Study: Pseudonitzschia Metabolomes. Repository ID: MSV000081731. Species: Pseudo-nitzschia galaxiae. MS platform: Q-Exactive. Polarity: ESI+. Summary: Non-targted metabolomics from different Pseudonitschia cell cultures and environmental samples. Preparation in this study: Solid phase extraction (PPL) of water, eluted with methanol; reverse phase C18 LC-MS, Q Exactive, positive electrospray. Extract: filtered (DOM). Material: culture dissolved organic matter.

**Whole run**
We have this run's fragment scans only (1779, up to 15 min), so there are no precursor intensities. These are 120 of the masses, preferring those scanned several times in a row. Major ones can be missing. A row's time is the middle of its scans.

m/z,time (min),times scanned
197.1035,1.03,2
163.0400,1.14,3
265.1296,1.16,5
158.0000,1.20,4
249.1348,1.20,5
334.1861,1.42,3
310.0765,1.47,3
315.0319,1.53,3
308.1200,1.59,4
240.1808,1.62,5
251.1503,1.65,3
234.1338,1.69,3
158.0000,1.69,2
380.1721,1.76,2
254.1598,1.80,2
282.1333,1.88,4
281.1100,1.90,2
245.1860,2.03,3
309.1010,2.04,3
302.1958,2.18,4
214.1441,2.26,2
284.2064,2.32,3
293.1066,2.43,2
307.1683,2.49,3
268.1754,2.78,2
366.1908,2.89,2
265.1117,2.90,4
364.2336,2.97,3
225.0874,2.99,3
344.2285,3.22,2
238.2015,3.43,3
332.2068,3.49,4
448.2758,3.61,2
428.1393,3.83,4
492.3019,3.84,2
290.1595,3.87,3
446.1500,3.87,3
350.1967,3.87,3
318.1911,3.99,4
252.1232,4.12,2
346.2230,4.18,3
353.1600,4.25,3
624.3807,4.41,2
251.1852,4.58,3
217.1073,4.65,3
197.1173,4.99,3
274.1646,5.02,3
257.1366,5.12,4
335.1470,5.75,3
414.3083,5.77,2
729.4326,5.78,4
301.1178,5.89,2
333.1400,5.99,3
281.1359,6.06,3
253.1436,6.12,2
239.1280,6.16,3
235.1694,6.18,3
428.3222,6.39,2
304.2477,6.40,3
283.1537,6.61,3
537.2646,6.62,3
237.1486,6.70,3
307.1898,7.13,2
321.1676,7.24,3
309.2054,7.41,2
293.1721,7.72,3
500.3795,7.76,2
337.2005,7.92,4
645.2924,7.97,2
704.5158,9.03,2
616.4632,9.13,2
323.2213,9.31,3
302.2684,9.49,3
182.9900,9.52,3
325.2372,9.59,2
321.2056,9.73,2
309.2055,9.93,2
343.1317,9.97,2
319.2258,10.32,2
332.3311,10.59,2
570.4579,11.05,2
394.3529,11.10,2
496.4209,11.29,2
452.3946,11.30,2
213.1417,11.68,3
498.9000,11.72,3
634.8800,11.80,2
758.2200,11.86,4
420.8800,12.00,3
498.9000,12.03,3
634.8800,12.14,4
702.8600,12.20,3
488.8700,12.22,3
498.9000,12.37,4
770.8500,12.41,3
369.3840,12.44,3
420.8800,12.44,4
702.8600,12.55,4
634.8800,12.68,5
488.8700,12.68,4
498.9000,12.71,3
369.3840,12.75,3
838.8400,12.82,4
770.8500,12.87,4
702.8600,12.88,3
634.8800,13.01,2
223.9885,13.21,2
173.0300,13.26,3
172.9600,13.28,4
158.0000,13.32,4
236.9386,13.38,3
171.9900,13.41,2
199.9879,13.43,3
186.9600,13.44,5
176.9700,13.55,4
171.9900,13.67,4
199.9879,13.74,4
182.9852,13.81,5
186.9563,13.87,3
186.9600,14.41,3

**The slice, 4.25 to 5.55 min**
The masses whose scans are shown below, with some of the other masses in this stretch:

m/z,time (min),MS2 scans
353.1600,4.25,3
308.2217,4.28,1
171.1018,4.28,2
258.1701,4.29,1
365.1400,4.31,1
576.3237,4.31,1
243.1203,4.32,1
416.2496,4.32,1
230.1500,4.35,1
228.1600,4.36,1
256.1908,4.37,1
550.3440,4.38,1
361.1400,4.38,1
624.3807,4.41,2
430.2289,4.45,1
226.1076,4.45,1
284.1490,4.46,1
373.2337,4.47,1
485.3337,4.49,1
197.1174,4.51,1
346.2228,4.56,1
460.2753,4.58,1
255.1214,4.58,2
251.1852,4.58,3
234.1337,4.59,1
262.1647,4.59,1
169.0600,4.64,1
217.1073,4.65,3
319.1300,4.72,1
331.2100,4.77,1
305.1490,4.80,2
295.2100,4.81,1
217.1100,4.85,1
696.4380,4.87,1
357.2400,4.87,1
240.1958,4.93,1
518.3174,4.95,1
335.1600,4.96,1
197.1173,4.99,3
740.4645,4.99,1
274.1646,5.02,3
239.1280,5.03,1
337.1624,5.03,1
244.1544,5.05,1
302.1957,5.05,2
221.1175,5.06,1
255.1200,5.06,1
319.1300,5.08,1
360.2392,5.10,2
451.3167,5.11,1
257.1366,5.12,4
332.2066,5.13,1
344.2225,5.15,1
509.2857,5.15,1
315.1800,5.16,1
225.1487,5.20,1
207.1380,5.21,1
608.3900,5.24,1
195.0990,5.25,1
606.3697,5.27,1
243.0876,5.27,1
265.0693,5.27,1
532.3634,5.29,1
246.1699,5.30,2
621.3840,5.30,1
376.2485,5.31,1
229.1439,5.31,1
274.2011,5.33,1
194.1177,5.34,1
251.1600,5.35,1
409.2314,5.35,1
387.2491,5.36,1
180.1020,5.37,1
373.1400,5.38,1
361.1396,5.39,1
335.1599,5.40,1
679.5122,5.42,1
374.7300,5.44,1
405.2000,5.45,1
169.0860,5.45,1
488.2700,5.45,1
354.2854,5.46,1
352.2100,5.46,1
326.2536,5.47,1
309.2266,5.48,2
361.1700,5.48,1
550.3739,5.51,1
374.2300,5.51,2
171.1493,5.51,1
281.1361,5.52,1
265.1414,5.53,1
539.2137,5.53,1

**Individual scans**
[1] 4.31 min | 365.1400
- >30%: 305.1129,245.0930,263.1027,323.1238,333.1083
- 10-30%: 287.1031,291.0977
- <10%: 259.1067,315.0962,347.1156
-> Reads as metal adduct ion.

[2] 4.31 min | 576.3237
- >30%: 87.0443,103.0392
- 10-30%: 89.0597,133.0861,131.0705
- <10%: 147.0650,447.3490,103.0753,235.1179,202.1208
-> Tentatively CC(=O)OCCOCCOCCOCCOCCOCCOCCOCCOCCOCCOCC(=O)O (C24H46O14, [M+NH4]+). Class: Carboxylic acids and derivatives.
Fragment ions: 147.0650 C6H11O4+; 133.0861 C6H13O3+; 131.0705 C6H11O3+; 103.0753 C5H11O2+; 103.0392 C4H7O3+; 89.0597 C4H9O2+; 87.0443 C4H7O2+
Candidates for C24H46O14 [M+NH4]+, with the chance of each: CC(=O)OCCOCCOCCOCCOCCOCCOCCOCCOCCOCCOCC(=O)O, p=0.52; O=CCOCCOCCOCCOCCOCCOCCOCCOCCOCCOCCOCC(=O)O, p=0.06; not listed, p=0.42

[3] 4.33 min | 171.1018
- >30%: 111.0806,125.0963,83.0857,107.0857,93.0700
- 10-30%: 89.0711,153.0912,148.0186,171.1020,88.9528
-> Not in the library, but it fragments like 3-phenyllactic acid (O=C(O)C(O)Cc1ccccc1) offset by +4.0313 = +H4. 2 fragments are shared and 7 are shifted. That gives C9H14O3 ([M+H]+). Treat the relationship as a lead only.
Fragment ions: 171.1020 C9H15O3+ (precursor); 153.0912 C9H13O2+ loss of H2O; 125.0963 C8H13O+ loss of CH2O2; 111.0806 C7H11O+ loss of C2H4O2; 107.0857 C8H11+ loss of CH2O2 + H2O; 93.0700 C7H9+ loss of C2H6O3; 83.0857 C6H11+ loss of C3H4O3

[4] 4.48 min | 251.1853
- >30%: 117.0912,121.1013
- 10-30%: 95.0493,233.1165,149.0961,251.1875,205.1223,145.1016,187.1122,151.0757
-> Ion C12H27O5+, likely [M+H]+ of C12H26O5; structure open. Class: Organooxygen compounds.
Fragment ions: 251.1875 C12H27O5+ (precursor); 149.0961 C10H13O+; 121.1013 C9H13+; 117.0912 C6H13O2+; 95.0493 C6H7O+

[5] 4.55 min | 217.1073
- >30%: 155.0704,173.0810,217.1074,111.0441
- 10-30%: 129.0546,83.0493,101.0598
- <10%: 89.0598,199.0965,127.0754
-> Ion formula C10H17O5+; adduct and structure open.
Fragment ions: 217.1074 C10H17O5+ (precursor); 199.0965 C10H15O4+ loss of H2O; 173.0810 C8H13O4+ loss of C2H4O; 155.0704 C8H11O3+ loss of C2H6O2; 129.0546 C6H9O3+ loss of C4H8O2; 127.0754 C7H11O2+ loss of C3H6O3; 111.0441 C6H7O2+; 101.0598 C5H9O2+; 89.0598 C4H9O2+; 83.0493 C5H7O+

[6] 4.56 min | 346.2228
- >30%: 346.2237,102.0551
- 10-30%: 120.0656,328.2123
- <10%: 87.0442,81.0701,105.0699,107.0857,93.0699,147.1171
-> Ion C17H32NO6+, likely [M+H]+ of C17H31NO6; structure open.
Fragment ions: 346.2237 C17H32NO6+ (precursor); 328.2123 C17H30NO5+ loss of H2O; 147.1171 C11H15+; 120.0656 C4H10NO3+; 107.0857 C8H11+; 105.0699 C8H9+; 102.0551 C4H8NO2+; 93.0699 C7H9+; 87.0442 C4H7O2+; 81.0701 C6H9+

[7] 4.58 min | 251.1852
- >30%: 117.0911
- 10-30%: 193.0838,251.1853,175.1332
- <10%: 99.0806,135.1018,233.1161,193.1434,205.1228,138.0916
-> Ion C12H27O5+, likely [M+H]+ of C12H26O5; structure open. Class: Organooxygen compounds.
Fragment ions: 251.1853 C12H27O5+ (precursor); 175.1332 C9H19O3+ loss of C3H8O2; 135.1018 C6H15O3+; 117.0911 C6H13O2+; 99.0806 C6H11O+
Candidates for C12H26O5 [M+H]+, with the chance of each: Tetrapropylene glycol, CC(O)COC(C)COC(C)COC(C)CO, p=0.16; 3-[3-[3-(3-hydroxypropoxy)propoxy]propoxy]propan-1-ol, OCCCOCCCOCCCOCCCO, p=0.07; CC(O)COC(C)COCC(C)OCC(C)O, p=0.06; CC(O)COCC(C)OC(C)COCC(C)O, p=0.04; not listed, p=0.67

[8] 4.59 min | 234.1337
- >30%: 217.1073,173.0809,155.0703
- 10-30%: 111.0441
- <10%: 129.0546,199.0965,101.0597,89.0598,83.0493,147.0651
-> Ion formula C10H20NO5+; adduct and structure open.
Fragment ions: 217.1073 C10H17O5+ loss of NH3; 199.0965 C10H15O4+ loss of H2O + NH3; 173.0809 C8H13O4+ loss of C2H7NO; 155.0703 C8H11O3+; 129.0546 C6H9O3+; 111.0441 C6H7O2+; 101.0597 C5H9O2+

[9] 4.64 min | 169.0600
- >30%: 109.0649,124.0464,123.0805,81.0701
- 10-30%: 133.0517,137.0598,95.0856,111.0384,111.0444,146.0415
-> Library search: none. Formula: undetermined. Small ions: 111.0444 C6H7O2+.

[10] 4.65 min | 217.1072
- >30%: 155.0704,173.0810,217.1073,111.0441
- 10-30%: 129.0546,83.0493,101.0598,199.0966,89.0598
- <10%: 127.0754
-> Ion formula C10H17O5+; adduct and structure open.
Fragment ions: 217.1073 C10H17O5+ (precursor); 199.0966 C10H15O4+ loss of H2O; 173.0810 C8H13O4+ loss of C2H4O; 155.0704 C8H11O3+ loss of C2H6O2; 129.0546 C6H9O3+ loss of C4H8O2; 127.0754 C7H11O2+ loss of C3H6O3; 111.0441 C6H7O2+; 101.0598 C5H9O2+; 89.0598 C4H9O2+; 83.0493 C5H7O+

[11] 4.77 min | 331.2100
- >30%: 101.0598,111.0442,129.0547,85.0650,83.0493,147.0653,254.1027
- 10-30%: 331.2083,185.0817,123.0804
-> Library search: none. Formula candidates: C17H31O6+ 0.22. Small ions: 129.0547 C6H9O3+, 111.0442 C6H7O2+, 101.0598 C5H9O2+, 85.0650 C5H9O+, 83.0493 C5H7O+.

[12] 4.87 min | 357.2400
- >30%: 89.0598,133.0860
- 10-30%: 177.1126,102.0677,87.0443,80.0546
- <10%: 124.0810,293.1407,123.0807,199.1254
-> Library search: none. Formula candidates: C18H33N2O5+ 0.44. Small ions: 123.0807 C8H11O+, 89.0598 C4H9O2+, 87.0443 C4H7O2+. Often a marker: 89.0598 (polyethylene glycol unit); isomers are possible.

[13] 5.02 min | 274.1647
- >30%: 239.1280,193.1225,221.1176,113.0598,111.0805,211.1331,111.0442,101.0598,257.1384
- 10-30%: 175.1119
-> Ion formula C13H24NO5+; adduct and structure open.
Fragment ions: 257.1384 C13H21O5+ loss of NH3; 239.1280 C13H19O4+ loss of H2O + NH3; 221.1176 C13H17O3+ loss of 2 H2O + NH3; 211.1331 C12H19O3+ loss of CH5NO2; 193.1225 C12H17O2+; 175.1119 C12H15O+; 113.0598 C6H9O2+; 111.0805 C7H11O+; 111.0442 C6H7O2+; 101.0598 C5H9O2+

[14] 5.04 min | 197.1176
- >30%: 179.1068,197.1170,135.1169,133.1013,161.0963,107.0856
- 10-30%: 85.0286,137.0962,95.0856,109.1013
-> C11H16O3, [M+H]+: Loliolide or an isomer (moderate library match). CC1(C)CC(O)CC2(C)OC(=O)C=C12. Class: Benzofurans.
Fragment ions: 197.1170 C11H17O3+ (precursor); 179.1068 C11H15O2+ loss of H2O; 161.0963 C11H13O+ loss of 2 H2O; 137.0962 C9H13O+ loss of C2H4O2; 135.1169 C10H15+ loss of CH2O3; 133.1013 C10H13+ loss of CH2O2 + H2O; 109.1013 C8H13+ loss of C3H4O3; 107.0856 C8H11+ loss of C3H6O3; 95.0856 C7H11+

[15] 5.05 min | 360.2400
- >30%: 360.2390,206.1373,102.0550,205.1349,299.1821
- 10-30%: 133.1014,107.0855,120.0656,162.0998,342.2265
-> Ion C18H34NO6+, likely [M+H]+ of C18H33NO6; structure open. A better scan would help confirm this.
Fragment ions: 360.2390 C18H34NO6+ (precursor); 342.2265 C18H32NO5+ loss of H2O; 133.1014 C10H13+; 120.0656 C4H10NO3+; 107.0855 C8H11+; 102.0550 C4H8NO2+

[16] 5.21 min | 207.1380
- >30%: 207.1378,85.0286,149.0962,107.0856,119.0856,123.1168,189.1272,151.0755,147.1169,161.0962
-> Ion formula C13H19O2+; adduct and structure open.
Fragment ions: 207.1378 C13H19O2+ (precursor); 189.1272 C13H17O+ loss of H2O; 161.0962 C11H13O+ loss of C2H6O; 151.0755 C9H11O2+ loss of C4H8; 149.0962 C10H13O+ loss of C3H6O; 147.1169 C11H15+ loss of C2H4O2; 123.1168 C9H15+ loss of C4H4O2; 119.0856 C9H11+ loss of C4H8O2; 107.0856 C8H11+; 85.0286 C4H5O2+

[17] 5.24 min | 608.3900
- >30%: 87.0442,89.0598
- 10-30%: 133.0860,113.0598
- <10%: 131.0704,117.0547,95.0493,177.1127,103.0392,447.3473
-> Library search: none. Formula candidates: C32H54N3O8+ 0.43; C30H59NO9P+ 0.19. Small ions: 133.0860 C6H13O3+, 131.0704 C6H11O3+, 117.0547 C5H9O3+, 113.0598 C6H9O2+, 95.0493 C6H7O+, 89.0598 C4H9O2+, 87.0442 C4H7O2+. Often a marker: 133.0860 (polyethylene glycol unit), 89.0598 (polyethylene glycol unit); isomers are possible.

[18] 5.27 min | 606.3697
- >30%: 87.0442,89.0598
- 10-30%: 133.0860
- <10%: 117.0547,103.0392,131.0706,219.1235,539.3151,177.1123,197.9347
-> Ion C26H56NO14+, likely [M+NH4]+ of C26H52O14; structure open. Class: Carboxylic acids and derivatives.
Fragment ions: 133.0860 C6H13O3+; 117.0547 C5H9O3+; 103.0392 C4H7O3+; 89.0598 C4H9O2+; 87.0442 C4H7O2+
Candidates for C26H52O14 [M+NH4]+, with the chance of each: CC(=O)OCCOCCOCCOCCOCCOCCOCCOCCOCCOCCOCCOCCO (in silico), p=0.23; not listed, p=0.77

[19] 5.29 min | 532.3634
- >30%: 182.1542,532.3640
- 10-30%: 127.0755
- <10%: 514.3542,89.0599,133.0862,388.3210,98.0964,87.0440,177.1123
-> Best ion formula, uncertain: C31H50NO6+.
Fragment ions: 532.3640 C31H50NO6+ (precursor); 514.3542 C31H48NO5+ loss of H2O; 182.1542 C11H20NO+; 127.0755 C7H11O2+

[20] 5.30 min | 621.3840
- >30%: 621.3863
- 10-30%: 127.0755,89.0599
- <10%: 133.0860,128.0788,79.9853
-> Tentatively O=C(O)CCCCCNC(=O)CCCCCNC(=O)CCCCCNC(=O)CCCCCNC(=O)CCCCC(=O)O or a related isomer (C30H54N4O8, [M+Na]+). This ion alone may not settle the call.
Fragment ions: 621.3863 C30H54N4NaO8+ (precursor); 127.0755 C7H11O2+

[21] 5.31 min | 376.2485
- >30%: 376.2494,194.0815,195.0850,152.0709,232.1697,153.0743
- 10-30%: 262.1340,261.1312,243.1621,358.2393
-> Ion formula C22H34NO4+; adduct and structure open.
Fragment ions: 376.2494 C22H34NO4+ (precursor); 358.2393 C22H32NO3+ loss of H2O; 243.1621 C16H21NO+•; 232.1697 C15H22NO+; 194.0815 C10H12NO3+; 152.0709 C8H10NO2+
Candidates for C22H33NO4 [M+H]+, with the chance of each: Stieleriacine B2, CCCCCCCCCCCC(=O)NC(=Cc1ccc(O)c(C)c1)C(=O)O, p=0.07; 2-(dodecanoylamino)-3-(4-methoxyphenyl)prop-2-enoic acid, CCCCCCCCCCCC(=O)NC(=Cc1ccc(OC)cc1)C(=O)O, p=0.06; not listed, p=0.87

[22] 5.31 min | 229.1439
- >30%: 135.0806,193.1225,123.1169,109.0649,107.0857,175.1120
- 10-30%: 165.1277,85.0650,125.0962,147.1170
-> Ion formula C12H21O4+; adduct and structure open.
Fragment ions: 193.1225 C12H17O2+ loss of 2 H2O; 175.1120 C12H15O+ loss of 3 H2O; 165.1277 C11H17O+ loss of CH2O2 + H2O; 147.1170 C11H15+; 135.0806 C9H11O+; 125.0962 C8H13O+; 123.1169 C9H15+; 109.0649 C7H9O+; 107.0857 C8H11+; 85.0650 C5H9O+

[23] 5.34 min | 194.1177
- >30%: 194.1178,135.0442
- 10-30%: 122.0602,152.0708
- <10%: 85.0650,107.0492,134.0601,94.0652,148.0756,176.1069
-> Ion formula C11H16NO2+; adduct and structure open.
Fragment ions: 194.1178 C11H16NO2+ (precursor); 152.0708 C8H10NO2+ loss of C3H6; 135.0442 C8H7O2+ loss of C3H9N; 134.0601 C8H8NO+ loss of C3H8O; 122.0602 C7H8NO+ loss of C4H8O; 107.0492 C7H7O+ loss of C4H9NO; 94.0652 C6H8N+; 85.0650 C5H9O+
Candidates, with the chance of each: isoproterenol, CC(C)NCC(O)c1ccc(O)c(O)c1 as [M+H-H2O]+, p=0.14; 2-phenyl-2-(propan-2-ylamino)acetic acid, CC(C)NC(C(=O)O)c1ccccc1 as [M+H]+, p=0.06; (4-carboxyphenyl)methyl-trimethylazanium, C[N+](C)(C)Cc1ccc(C(=O)O)cc1 as [M]+, p=0.05; 2-phenyl-2-(propylamino)acetic acid, CCCNC(C(=O)O)c1ccccc1 as [M+H]+, p=0.04; not listed, p=0.71

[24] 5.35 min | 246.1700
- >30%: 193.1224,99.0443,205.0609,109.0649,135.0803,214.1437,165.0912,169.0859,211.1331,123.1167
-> Ion formula C12H24NO4+; adduct and structure open.
Fragment ions: 214.1437 C11H20NO3+ loss of CH4O; 211.1331 C12H19O3+ loss of H2O + NH3; 193.1224 C12H17O2+ loss of 2 H2O + NH3; 169.0859 C9H13O3+; 165.0912 C10H13O2+; 135.0803 C9H11O+; 123.1167 C9H15+; 109.0649 C7H9O+; 99.0443 C5H7O2+

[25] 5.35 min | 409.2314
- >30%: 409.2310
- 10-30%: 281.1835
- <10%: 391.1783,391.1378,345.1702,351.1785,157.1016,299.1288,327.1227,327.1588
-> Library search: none. Formula: undetermined. Small ions: 157.1016 C12H13+.

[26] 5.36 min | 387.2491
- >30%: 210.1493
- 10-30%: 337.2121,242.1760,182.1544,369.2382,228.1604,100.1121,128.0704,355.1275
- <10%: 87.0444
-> Ion C19H35N2O6+, likely [M+H]+ of C19H34N2O6; structure open.
Fragment ions: 369.2382 C19H33N2O5+ loss of H2O; 337.2121 C18H29N2O4+; 242.1760 C13H24NO3+; 228.1604 C12H22NO3+; 210.1493 C12H20NO2+; 182.1544 C11H20NO+; 128.0704 C6H10NO2+; 100.1121 C6H14N+; 87.0444 C4H7O2+

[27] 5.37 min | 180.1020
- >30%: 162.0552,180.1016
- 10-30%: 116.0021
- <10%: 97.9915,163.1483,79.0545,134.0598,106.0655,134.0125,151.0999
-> Ion formula C10H14NO2+; adduct and structure open. Much of the strong signal is not assigned to this ion.

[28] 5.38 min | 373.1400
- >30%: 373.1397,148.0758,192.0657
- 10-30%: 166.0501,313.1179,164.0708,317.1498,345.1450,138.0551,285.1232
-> Best ion formula, uncertain: C19H21N2O6+.
Fragment ions: 373.1397 C19H21N2O6+ (precursor); 345.1450 C18H21N2O5+ loss of CO; 317.1498 C17H21N2O4+ loss of C2O2; 313.1179 C17H17N2O4+ loss of C2H4O2; 285.1232 C16H17N2O3+ loss of C3H4O3; 192.0657 C10H10NO3+; 166.0501 C8H8NO3+; 164.0708 C9H10NO2+; 148.0758 C9H10NO+; 138.0551 C7H8NO2+

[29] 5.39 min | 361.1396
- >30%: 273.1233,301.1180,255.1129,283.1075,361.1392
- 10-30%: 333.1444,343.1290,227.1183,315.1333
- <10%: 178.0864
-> Ion C18H21N2O6+, likely [M+H]+ of C18H20N2O6; structure open.
Fragment ions: 361.1392 C18H21N2O6+ (precursor); 343.1290 C18H19N2O5+ loss of H2O; 333.1444 C17H21N2O5+ loss of CO; 315.1333 C17H19N2O4+ loss of CH2O2; 301.1180 C16H17N2O4+ loss of C2H4O2; 283.1075 C16H15N2O3+ loss of C2H6O3; 273.1233 C15H17N2O3+ loss of C3H4O3; 255.1129 C15H15N2O2+; 227.1183 C14H15N2O+; 178.0864 C10H12NO2+
Candidates for C18H20N2O6 [M+H]+, with the chance of each: CC1=C(CCC(=O)O)C(=Cc2[nH]c(C=O)c(C)c2CCC(=O)O)NC1=O (in silico), p=0.09; Cc1c(-c2[nH]c(C=O)c(CCC(=O)O)c2C)[nH]c(C=O)c1CCC(=O)O (in silico), p=0.03; Cc1c(C=O)[nH]c(-c2[nH]c(C=O)c(C)c2CCC(=O)O)c1CCC(=O)O (in silico), p=0.03; not listed, p=0.85

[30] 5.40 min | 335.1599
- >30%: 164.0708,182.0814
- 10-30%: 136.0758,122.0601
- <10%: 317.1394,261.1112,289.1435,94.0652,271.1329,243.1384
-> Ion formula C17H23N2O5+; adduct and structure open.
Fragment ions: 182.0814 C9H12NO3+; 164.0708 C9H10NO2+; 136.0758 C8H10NO+; 122.0601 C7H8NO+
Candidates for C17H22N2O5 [M+H]+, with the chance of each: CC(=O)c1c(C)[nH]c(C(=O)N2CC3COCCC3(C(=O)O)C2)c1C, p=0.34; not listed, p=0.66

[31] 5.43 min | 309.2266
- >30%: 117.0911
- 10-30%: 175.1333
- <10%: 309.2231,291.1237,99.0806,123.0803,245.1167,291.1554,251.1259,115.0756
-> Ion C15H33O6+, likely [M+H]+ of C15H32O6; structure open.
Fragment ions: 175.1333 C9H19O3+; 123.0803 C8H11O+; 117.0911 C6H13O2+; 115.0756 C6H11O2+; 99.0806 C6H11O+

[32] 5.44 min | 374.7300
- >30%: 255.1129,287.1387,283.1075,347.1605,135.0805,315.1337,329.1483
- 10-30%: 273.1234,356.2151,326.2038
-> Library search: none. Formula: undetermined.

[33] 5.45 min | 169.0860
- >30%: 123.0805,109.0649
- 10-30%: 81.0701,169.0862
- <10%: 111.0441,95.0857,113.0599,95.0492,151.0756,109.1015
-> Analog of FA 9:2; mass difference +13.9793, +O -H2. (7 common, 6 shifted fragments) So [M+H]+ of C9H12O3. The link is tentative.
Fragment ions: 169.0862 C9H13O3+ (precursor); 151.0756 C9H11O2+ loss of H2O; 123.0805 C8H11O+ loss of CH2O2; 113.0599 C6H9O2+ loss of C3H4O; 111.0441 C6H7O2+ loss of C3H6O; 109.0649 C7H9O+ loss of C2H4O2; 95.0857 C7H11+ loss of C2H2O3; 95.0492 C6H7O+ loss of C3H6O2; 81.0701 C6H9+ loss of C3H4O3

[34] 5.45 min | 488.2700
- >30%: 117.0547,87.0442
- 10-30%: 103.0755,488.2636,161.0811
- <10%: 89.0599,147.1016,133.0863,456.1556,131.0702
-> Ion C20H42NO12+, likely [M+NH4]+ of C20H38O12; structure open. Class: Carboxylic acids and derivatives.
Fragment ions: 161.0811 C7H13O4+; 147.1016 C7H15O3+; 133.0863 C6H13O3+; 117.0547 C5H9O3+; 103.0755 C5H11O2+; 89.0599 C4H9O2+; 87.0442 C4H7O2+

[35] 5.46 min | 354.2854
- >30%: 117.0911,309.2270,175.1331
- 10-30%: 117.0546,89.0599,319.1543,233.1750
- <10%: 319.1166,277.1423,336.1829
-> Ion C17H40NO6+, likely [M+NH4]+ of C17H36O6; structure open. Class: Organooxygen compounds.
Fragment ions: 309.2270 C15H33O6+ loss of C2H7N; 175.1331 C9H19O3+; 117.0911 C6H13O2+; 117.0546 C5H9O3+; 89.0599 C4H9O2+
Candidates for C17H36O6 [M+NH4]+, with the chance of each: CCOCC(C)OCC(C)OCC(C)OCC(C)OCC(C)O, p=0.43; CCOC(C)COC(C)COC(C)COC(C)COC(C)CO, p=0.11; CCOCCCOCCCOCCCOCCCOCCCO (in silico), p=0.03; not listed, p=0.43

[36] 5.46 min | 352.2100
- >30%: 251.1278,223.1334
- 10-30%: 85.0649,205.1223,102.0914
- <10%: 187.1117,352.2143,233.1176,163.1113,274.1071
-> Ion formula C19H30NO5+; adduct and structure open.
Fragment ions: 352.2143 C19H30NO5+ (precursor); 251.1278 C14H19O4+; 233.1176 C14H17O3+; 223.1334 C13H19O3+; 205.1223 C13H17O2+; 187.1117 C13H15O+; 163.1113 C11H15O+; 85.0649 C5H9O+

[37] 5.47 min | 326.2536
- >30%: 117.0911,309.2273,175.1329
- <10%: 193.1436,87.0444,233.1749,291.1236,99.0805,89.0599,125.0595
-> Elutes with scan 31, and together they fit one molecule, C15H32O6, as [M+H]+ there and [M+NH4]+ here. Tentatively PPG (5), CC(O)COC(C)COC(C)COC(C)COC(C)CO or a related isomer (C15H32O6, [M+NH4]+). Class: Organooxygen compounds.
Fragment ions: 309.2273 C15H33O6+ loss of NH3; 233.1749 C12H25O4+; 193.1436 C9H21O4+; 175.1329 C9H19O3+; 117.0911 C6H13O2+; 87.0444 C4H7O2+
Candidates for C15H32O6 [M+NH4]+, with the chance of each: PPG (5), CC(O)COC(C)COC(C)COC(C)COC(C)CO, p=0.33; OCCCOCCCOCCCOCCCOCCCO, p=0.22; CC(O)COCC(C)OCC(C)OCC(C)OCC(C)O (in silico), p=0.06; CC(O)COC(C)COCC(C)OCC(C)OCC(C)O, p=0.04; CC(O)COCC(C)OC(C)COCC(C)OC(C)CO, p=0.03; not listed, p=0.32

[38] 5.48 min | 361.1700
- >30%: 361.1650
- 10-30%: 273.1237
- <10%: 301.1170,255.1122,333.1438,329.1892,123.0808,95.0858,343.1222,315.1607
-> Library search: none. Formula: undetermined. Small ions: 123.0808 C8H11O+, 95.0858 C7H11+.

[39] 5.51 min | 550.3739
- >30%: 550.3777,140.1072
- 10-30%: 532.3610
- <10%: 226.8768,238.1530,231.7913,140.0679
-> Ion C31H52NO7+, likely [M+H]+ of C31H51NO7; structure open. A better scan would help confirm this.
Fragment ions: 550.3777 C31H52NO7+ (precursor); 532.3610 C31H50NO6+ loss of H2O; 140.1072 C8H14NO+

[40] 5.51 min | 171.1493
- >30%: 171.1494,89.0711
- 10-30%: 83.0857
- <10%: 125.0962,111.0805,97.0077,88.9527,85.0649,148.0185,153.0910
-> Ion C9H19N2O+, likely [M+H]+ of C9H18N2O; structure open.
Fragment ions: 171.1494 C9H19N2O+ (precursor); 125.0962 C8H13O+ loss of CH6N2; 89.0711 C3H9N2O+ loss of C6H10; 83.0857 C6H11+ loss of C3H8N2O
Candidates for C9H18N2O [M+H]+, with the chance of each: 2-amino-N-cyclohexylpropanamide, CC(N)C(=O)NC1CCCCC1, p=0.08; 2-(methylamino)-N-(1-methylcyclopentyl)acetamide, CNCC(=O)NC1(C)CCCC1, p=0.04; 1-Cyclohexyl-3-ethylurea, CCNC(=O)NC1CCCCC1, p=0.04; not listed, p=0.84

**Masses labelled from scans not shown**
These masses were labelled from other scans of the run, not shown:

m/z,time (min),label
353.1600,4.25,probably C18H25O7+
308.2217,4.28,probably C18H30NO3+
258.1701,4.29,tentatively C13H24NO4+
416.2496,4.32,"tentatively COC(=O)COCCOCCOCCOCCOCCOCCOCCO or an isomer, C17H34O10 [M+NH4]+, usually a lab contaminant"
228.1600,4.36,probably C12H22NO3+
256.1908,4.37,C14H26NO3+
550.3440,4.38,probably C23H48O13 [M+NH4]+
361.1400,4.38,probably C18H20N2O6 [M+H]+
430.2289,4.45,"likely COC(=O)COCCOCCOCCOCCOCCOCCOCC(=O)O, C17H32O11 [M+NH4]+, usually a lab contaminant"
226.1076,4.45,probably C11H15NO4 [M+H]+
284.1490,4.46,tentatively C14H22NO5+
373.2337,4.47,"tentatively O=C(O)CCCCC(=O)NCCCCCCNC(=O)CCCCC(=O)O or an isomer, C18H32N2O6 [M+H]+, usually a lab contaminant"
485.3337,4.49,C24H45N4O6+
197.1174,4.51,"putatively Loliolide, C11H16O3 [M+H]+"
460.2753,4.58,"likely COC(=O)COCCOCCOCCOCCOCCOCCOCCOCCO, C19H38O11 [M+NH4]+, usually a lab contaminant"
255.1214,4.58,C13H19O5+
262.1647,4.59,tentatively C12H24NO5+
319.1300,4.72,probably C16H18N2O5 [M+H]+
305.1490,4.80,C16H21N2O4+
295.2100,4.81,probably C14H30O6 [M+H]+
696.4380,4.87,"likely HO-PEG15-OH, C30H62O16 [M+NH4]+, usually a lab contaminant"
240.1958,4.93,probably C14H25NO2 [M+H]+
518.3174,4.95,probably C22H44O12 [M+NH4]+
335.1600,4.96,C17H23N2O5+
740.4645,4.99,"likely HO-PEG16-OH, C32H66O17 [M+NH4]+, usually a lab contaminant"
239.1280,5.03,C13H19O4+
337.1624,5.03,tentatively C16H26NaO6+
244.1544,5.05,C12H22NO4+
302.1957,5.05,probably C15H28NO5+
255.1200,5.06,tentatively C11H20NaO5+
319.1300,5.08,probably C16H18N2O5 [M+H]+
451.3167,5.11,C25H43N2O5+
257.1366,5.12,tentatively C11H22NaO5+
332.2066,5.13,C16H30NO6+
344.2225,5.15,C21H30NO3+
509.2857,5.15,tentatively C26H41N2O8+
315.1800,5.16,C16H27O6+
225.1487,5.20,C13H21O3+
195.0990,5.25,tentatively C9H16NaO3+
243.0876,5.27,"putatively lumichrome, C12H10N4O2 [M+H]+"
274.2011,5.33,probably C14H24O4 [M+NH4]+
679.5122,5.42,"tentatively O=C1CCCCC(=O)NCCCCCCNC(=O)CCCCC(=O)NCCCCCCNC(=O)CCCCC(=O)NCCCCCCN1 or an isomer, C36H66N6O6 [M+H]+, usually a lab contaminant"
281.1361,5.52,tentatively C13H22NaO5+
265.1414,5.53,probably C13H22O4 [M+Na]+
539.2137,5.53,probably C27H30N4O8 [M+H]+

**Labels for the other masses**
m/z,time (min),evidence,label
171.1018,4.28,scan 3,probably C9H14O3 [M+H]+
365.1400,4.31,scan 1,probably a metal adduct ion
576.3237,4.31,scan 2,"tentatively CC(=O)OCCOCCOCCOCCOCCOCCOCCOCCOCCOCCOCC(=O)O, C24H46O14 [M+NH4]+, usually a lab contaminant"
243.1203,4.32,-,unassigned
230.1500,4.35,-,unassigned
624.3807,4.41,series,"probably an ethoxylated polymer, one of a series with steps of C2H4O"
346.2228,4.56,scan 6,probably C17H31NO6 [M+H]+
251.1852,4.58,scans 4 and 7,probably C12H26O5 [M+H]+
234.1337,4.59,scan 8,C10H20NO5+
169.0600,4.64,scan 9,unassigned
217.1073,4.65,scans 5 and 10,C10H17O5+
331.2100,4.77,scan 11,unassigned
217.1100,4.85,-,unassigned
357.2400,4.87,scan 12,unassigned
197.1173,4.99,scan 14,"tentatively Loliolide or an isomer, C11H16O3 [M+H]+"
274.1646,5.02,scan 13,C13H24NO5+
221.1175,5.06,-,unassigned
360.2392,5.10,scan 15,probably C18H33NO6 [M+H]+
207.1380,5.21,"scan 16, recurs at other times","C13H19O2+ (perhaps background, or a peak's tail)"
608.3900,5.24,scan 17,unassigned
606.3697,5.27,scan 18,probably C26H52O14 [M+NH4]+
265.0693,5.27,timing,probably [M+Na]+ of the molecule that gives 243.0876 (putatively lumichrome)
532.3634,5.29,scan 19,tentatively C31H50NO6+
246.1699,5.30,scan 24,C12H24NO4+
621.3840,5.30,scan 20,"tentatively O=C(O)CCCCCNC(=O)CCCCCNC(=O)CCCCCNC(=O)CCCCCNC(=O)CCCCC(=O)O or an isomer, C30H54N4O8 [M+Na]+, usually a lab contaminant"
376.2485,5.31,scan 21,C22H34NO4+
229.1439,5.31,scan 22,C12H21O4+
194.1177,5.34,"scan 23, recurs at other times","C11H16NO2+ (perhaps background, or a peak's tail)"
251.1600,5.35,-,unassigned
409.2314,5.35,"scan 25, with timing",probably [M+Na]+ of the molecule that gives 387.2491 (C19H34N2O6)
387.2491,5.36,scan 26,probably C19H34N2O6 [M+H]+
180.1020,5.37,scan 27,probably C10H14NO2+ (the spectrum may be mixed)
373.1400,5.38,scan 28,tentatively C19H21N2O6+
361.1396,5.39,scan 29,probably C18H20N2O6 [M+H]+
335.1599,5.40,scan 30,C17H23N2O5+
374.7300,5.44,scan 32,unassigned
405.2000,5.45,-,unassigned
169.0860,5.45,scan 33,probably C9H12O3 [M+H]+
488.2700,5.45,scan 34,probably C20H38O12 [M+NH4]+
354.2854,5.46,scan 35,probably C17H36O6 [M+NH4]+
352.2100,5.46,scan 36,C19H30NO5+
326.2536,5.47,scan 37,"tentatively PPG (5) or an isomer, C15H32O6 [M+NH4]+, usually a lab contaminant"
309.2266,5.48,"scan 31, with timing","probably [M+H]+ of the molecule that gives 326.2536 (tentatively PPG (5) or an isomer), usually a lab contaminant"
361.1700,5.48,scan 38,unassigned
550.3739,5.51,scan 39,probably C31H51NO7 [M+H]+
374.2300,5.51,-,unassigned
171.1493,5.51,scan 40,probably C9H18N2O [M+H]+

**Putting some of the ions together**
- At 5.27 min, 2 masses probably come from one molecule, putatively lumichrome (C12H10N4O2): 243.0876 [M+H]+ and 265.0693 [M+Na]+.
- At 5.36 min, 2 masses probably come from one molecule, C19H34N2O6: 387.2491 [M+H]+ and 409.2314 [M+Na]+.
- At 5.47 min, 2 masses probably come from one molecule, tentatively PPG (5) or an isomer (C15H32O6), usually a lab contaminant: 326.2536 [M+NH4]+ and 309.2266 [M+H]+.